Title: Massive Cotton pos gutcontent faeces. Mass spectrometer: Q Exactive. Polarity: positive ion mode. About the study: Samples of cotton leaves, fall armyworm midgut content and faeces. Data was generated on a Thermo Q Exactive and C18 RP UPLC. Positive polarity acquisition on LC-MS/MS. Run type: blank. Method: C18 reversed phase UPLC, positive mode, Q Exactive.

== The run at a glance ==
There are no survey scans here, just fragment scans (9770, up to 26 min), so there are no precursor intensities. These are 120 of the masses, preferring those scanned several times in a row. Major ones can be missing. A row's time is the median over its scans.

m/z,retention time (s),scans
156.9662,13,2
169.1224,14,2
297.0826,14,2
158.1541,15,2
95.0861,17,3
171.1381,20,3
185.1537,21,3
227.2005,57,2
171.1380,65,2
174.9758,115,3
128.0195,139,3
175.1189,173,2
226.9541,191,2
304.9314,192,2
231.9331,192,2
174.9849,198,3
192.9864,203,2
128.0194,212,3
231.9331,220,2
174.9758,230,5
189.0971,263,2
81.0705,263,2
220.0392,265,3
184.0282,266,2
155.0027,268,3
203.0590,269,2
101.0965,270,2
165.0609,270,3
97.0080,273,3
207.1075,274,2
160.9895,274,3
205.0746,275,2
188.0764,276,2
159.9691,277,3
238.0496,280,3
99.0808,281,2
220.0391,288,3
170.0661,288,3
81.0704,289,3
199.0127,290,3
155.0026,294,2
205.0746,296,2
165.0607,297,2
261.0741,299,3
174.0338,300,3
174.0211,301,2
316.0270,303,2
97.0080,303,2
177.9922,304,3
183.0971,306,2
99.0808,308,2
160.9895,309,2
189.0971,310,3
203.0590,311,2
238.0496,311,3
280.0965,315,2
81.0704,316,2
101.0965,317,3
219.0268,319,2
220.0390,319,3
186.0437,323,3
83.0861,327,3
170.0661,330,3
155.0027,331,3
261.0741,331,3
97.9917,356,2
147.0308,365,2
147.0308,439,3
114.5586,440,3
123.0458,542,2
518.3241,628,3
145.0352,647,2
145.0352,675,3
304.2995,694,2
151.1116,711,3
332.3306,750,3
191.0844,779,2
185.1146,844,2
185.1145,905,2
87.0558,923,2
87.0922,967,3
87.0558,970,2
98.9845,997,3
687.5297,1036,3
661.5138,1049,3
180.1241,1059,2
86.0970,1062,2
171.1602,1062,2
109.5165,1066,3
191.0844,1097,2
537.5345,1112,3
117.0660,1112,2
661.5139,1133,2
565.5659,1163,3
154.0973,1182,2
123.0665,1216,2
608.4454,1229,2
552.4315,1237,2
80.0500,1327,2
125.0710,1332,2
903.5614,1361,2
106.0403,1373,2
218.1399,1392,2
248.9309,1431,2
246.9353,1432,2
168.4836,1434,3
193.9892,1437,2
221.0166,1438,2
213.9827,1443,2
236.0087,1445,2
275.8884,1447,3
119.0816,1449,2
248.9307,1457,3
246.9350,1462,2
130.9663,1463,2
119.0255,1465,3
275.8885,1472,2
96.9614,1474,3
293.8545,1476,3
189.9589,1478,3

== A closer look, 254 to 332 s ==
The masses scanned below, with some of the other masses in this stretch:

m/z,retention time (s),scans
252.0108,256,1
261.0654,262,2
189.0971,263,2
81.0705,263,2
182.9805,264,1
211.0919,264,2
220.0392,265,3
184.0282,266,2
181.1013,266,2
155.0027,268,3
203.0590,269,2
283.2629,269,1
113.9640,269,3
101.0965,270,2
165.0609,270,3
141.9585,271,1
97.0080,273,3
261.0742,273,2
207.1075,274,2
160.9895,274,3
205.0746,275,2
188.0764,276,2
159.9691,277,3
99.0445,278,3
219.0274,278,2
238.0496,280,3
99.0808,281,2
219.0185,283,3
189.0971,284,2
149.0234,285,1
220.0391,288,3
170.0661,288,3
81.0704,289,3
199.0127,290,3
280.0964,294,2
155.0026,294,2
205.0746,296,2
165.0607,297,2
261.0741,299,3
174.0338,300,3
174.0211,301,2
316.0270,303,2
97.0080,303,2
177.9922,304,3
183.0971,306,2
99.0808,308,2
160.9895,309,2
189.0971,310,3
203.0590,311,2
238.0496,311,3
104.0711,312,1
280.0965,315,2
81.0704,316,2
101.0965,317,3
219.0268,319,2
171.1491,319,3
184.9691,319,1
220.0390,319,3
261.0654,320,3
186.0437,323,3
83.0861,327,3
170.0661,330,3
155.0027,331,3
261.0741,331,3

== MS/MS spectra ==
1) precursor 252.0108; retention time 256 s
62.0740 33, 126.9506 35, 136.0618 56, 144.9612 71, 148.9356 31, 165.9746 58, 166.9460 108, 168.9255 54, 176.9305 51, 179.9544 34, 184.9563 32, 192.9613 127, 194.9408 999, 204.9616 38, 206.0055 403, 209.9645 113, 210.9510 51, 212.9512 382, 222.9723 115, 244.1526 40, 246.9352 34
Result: Reads as inorganic or metal-containing ion.

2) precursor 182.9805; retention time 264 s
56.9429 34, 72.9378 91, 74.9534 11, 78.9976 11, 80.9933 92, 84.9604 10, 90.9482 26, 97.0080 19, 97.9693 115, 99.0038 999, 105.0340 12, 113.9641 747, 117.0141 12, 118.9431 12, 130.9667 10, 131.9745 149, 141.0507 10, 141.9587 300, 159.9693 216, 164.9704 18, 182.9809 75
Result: Reads as inorganic or metal-containing ion.

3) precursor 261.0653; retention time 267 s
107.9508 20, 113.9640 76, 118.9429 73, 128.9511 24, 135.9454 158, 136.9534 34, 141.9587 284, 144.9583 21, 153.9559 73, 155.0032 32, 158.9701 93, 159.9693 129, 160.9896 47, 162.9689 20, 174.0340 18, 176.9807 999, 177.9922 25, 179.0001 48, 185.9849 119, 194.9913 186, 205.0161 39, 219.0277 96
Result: Likely iron adduct ion: FeC10H18N2ONa+.

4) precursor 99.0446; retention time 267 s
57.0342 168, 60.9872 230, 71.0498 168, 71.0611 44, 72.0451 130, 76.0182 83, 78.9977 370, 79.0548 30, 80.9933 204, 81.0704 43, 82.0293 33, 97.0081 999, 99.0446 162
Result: Composition C5H7O2+; not identified further. A better scan would help confirm this.

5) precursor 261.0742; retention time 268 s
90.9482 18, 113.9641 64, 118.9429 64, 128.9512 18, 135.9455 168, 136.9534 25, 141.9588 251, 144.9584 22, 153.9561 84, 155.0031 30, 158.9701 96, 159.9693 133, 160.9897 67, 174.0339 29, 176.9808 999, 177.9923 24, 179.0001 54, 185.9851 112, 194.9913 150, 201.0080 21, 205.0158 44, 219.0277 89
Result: Likely iron adduct ion: FeC6H20N3O3Na+.

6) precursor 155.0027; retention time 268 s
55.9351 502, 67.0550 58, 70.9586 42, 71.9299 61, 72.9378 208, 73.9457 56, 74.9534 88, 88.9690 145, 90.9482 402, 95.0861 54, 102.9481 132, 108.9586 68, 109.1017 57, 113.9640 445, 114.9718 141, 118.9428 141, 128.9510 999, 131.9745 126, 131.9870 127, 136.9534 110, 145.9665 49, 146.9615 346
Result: Reads as inorganic or metal-containing ion.

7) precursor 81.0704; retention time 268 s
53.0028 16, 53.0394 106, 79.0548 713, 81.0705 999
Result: Best ion formula, uncertain: C6H9+.

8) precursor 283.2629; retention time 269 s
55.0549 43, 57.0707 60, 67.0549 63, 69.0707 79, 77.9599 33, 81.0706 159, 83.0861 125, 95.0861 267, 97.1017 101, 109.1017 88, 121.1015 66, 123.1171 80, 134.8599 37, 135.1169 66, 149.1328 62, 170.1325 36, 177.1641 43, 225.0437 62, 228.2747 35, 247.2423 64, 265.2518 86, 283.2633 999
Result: Likely formula C18H34O2 ([M+H]+, ion C18H35O2+).
Peak formulas, by exact mass: m/z 283.2633 C18H35O2+ (precursor) | m/z 247.2423 C18H31+ loss of 2 H2O | m/z 149.1328 C11H17+ | m/z 135.1169 C10H15+ | m/z 123.1171 C9H15+ | m/z 121.1015 C9H13+ | m/z 109.1017 C8H13+ | m/z 97.1017 C7H13+ | m/z 95.0861 C7H11+ | m/z 83.0861 C6H11+ | m/z 81.0706 C6H9+ | m/z 69.0707 C5H9+ | m/z 67.0549 C5H7+ | m/z 57.0707 C4H9+ | m/z 55.0549 C4H7+

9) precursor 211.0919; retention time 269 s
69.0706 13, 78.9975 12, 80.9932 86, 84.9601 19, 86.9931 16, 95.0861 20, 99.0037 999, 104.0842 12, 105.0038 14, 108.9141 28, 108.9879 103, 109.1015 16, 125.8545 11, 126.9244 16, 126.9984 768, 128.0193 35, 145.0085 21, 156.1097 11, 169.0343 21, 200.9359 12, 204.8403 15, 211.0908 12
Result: Ranked ion formulas (unconfirmed): C8H20O2PS+ 0.14. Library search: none.

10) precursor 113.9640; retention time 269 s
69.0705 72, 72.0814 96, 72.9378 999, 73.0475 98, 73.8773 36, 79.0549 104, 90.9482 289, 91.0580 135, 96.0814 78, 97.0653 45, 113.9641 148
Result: Likely iron adduct ion: FeC2H4NO+.

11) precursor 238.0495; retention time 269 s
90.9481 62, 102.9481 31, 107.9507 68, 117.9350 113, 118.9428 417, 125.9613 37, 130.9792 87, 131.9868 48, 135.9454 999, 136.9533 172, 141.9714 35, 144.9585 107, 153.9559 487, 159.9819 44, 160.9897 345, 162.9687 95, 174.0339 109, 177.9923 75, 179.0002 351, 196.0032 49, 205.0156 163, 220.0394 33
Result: Reads as inorganic or metal-containing ion.

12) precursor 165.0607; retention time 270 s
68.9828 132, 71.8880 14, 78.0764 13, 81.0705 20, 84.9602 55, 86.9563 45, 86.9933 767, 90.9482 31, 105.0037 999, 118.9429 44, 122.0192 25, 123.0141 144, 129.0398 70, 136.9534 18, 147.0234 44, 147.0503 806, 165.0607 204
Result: Losses from the precursor: H2O to 147.0503, C3H6 to 123.0141. No confident formula. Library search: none.

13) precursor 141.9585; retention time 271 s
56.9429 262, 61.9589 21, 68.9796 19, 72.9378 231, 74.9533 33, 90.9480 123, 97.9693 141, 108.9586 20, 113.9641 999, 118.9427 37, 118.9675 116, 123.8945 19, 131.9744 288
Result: Reads as inorganic or metal-containing ion.

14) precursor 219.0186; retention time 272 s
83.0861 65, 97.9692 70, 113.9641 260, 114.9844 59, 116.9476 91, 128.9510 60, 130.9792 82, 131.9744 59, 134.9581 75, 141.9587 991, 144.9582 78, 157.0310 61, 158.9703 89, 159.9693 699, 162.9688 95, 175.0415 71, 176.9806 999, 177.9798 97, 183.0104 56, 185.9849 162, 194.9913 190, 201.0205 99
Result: Reads as inorganic or metal-containing ion.

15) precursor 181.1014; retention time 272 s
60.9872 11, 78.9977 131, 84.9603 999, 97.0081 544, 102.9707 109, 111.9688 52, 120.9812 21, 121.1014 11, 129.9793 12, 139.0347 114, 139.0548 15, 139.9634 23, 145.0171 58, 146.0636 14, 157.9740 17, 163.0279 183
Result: Likely calcium adduct ion: CaC8H17N2+.

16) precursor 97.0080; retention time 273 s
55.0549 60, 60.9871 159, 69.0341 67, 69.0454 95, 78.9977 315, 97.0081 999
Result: Losses from the precursor: H2O to 78.9977, 2 H2O to 60.9871. No confident formula. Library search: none.

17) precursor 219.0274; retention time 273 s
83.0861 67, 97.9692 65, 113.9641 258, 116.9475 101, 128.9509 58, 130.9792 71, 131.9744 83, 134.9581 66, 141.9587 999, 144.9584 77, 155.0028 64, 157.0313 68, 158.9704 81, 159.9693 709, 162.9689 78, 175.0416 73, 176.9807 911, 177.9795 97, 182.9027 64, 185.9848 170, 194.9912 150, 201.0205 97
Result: Reads as inorganic or metal-containing ion.

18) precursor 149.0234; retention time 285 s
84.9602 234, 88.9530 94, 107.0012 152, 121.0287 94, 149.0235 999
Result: Best ion formula, uncertain: C8H5O3+.

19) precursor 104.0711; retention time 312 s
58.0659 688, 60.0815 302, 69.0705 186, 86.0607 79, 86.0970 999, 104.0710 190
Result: Likely formula C4H9NO2 ([M+H]+, ion C4H10NO2+).

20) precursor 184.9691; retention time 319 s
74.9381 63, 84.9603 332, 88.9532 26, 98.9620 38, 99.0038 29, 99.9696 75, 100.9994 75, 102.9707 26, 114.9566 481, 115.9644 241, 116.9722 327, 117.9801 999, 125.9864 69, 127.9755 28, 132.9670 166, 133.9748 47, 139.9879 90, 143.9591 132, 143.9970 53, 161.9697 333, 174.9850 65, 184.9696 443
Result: Reads as inorganic or metal-containing ion.

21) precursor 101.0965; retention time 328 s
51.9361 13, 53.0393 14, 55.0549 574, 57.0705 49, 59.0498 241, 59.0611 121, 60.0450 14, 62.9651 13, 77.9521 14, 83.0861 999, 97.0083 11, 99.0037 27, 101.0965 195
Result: Likely formula C6H12O ([M+H]+, ion C6H13O+).
Peak formulas, by exact mass: m/z 101.0965 C6H13O+ (precursor) | m/z 83.0861 C6H11+ loss of H2O | m/z 59.0498 C3H7O+ loss of C3H6 | m/z 57.0705 C4H9+ loss of C2H4O | m/z 55.0549 C4H7+ loss of C2H6O
Possible structures for C6H12O [M+H]+ (probability): Ethyl isopropyl ketone, CCC(=O)C(C)C (0.12) | Methyl isobutyl ketone, CC(=O)CC(C)C (0.03) | not listed (0.85)

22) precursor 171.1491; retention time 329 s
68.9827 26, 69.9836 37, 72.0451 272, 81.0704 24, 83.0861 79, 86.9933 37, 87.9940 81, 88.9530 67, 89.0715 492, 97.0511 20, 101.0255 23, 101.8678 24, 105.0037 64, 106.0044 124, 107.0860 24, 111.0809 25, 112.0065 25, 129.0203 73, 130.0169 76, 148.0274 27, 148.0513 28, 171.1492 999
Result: Likely formula C9H18N2O ([M+H]+, ion C9H19N2O+).
Peak formulas, by exact mass: m/z 171.1492 C9H19N2O+ (precursor) | m/z 111.0809 C7H11O+ loss of C2H8N2 | m/z 107.0860 C8H11+ | m/z 89.0715 C3H9N2O+ loss of C6H10 | m/z 83.0861 C6H11+ loss of C3H8N2O | m/z 81.0704 C6H9+ loss of C3H10N2O | m/z 72.0451 C3H6NO+ loss of C6H13N
Possible structures for C9H18N2O [M+H]+ (probability): 3-Cyclohexyl-1,1-dimethylurea, CN(C)C(=O)NC1CCCCC1 (0.18) | not listed (0.82)

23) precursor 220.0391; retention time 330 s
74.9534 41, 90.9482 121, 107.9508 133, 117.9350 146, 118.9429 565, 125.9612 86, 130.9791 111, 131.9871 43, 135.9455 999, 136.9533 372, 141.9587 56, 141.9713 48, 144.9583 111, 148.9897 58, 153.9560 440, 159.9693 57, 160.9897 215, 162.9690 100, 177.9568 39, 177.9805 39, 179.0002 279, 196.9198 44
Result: Reads as inorganic or metal-containing ion.

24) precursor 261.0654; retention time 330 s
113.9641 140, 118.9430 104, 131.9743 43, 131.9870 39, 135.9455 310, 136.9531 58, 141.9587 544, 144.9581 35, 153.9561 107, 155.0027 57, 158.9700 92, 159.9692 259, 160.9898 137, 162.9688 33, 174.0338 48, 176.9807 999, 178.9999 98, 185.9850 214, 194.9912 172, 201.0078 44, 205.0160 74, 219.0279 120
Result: Likely iron adduct ion: FeC10H18N2ONa+.

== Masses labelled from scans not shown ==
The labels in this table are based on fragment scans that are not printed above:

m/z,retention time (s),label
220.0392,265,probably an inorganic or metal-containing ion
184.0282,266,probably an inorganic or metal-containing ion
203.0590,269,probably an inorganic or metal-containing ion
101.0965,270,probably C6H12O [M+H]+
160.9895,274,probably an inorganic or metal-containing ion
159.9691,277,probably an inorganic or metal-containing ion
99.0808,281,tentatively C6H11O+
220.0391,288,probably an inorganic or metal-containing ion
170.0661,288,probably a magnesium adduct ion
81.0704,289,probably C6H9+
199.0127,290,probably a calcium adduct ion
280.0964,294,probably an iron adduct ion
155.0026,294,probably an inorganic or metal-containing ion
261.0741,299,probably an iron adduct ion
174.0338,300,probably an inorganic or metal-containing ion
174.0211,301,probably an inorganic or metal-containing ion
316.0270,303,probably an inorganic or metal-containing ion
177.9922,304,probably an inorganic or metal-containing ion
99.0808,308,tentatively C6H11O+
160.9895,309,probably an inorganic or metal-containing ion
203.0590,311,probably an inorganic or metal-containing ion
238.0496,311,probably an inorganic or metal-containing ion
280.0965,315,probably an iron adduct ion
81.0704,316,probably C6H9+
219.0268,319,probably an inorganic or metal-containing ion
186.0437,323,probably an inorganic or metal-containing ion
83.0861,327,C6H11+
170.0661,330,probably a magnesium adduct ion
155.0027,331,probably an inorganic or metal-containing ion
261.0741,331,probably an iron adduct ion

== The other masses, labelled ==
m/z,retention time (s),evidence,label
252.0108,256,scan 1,probably an inorganic or metal-containing ion
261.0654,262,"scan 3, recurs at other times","probably an iron adduct ion (perhaps background, or a peak's tail)"
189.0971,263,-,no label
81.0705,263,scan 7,tentatively C6H9+
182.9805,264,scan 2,probably an inorganic or metal-containing ion
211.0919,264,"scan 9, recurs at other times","no label (perhaps background, or a peak's tail)"
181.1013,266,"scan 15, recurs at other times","probably a calcium adduct ion (perhaps background, or a peak's tail)"
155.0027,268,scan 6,probably an inorganic or metal-containing ion
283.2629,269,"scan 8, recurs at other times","probably C18H34O2 [M+H]+ (perhaps background, or a peak's tail)"
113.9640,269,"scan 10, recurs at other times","probably an iron adduct ion (perhaps background, or a peak's tail)"
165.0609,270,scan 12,no label
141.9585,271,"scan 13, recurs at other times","probably an inorganic or metal-containing ion (perhaps background, or a peak's tail)"
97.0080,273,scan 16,no label
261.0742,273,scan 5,probably an iron adduct ion
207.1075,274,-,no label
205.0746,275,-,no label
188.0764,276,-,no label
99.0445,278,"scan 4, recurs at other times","probably C5H7O2+ (perhaps background, or a peak's tail)"
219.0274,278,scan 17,probably an inorganic or metal-containing ion
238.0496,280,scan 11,probably an inorganic or metal-containing ion
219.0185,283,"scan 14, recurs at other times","probably an inorganic or metal-containing ion (perhaps background, or a peak's tail)"
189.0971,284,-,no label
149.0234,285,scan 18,tentatively C8H5O3+
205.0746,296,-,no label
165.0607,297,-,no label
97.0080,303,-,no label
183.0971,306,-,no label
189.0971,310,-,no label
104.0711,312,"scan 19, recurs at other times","probably C4H9NO2 [M+H]+ (perhaps background, or a peak's tail)"
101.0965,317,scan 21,probably C6H12O [M+H]+
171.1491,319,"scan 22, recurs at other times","probably C9H18N2O [M+H]+ (perhaps background, or a peak's tail)"
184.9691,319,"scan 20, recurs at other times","probably an inorganic or metal-containing ion (perhaps background, or a peak's tail)"
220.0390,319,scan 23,probably an inorganic or metal-containing ion
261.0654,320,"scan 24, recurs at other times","probably an iron adduct ion (perhaps background, or a peak's tail)"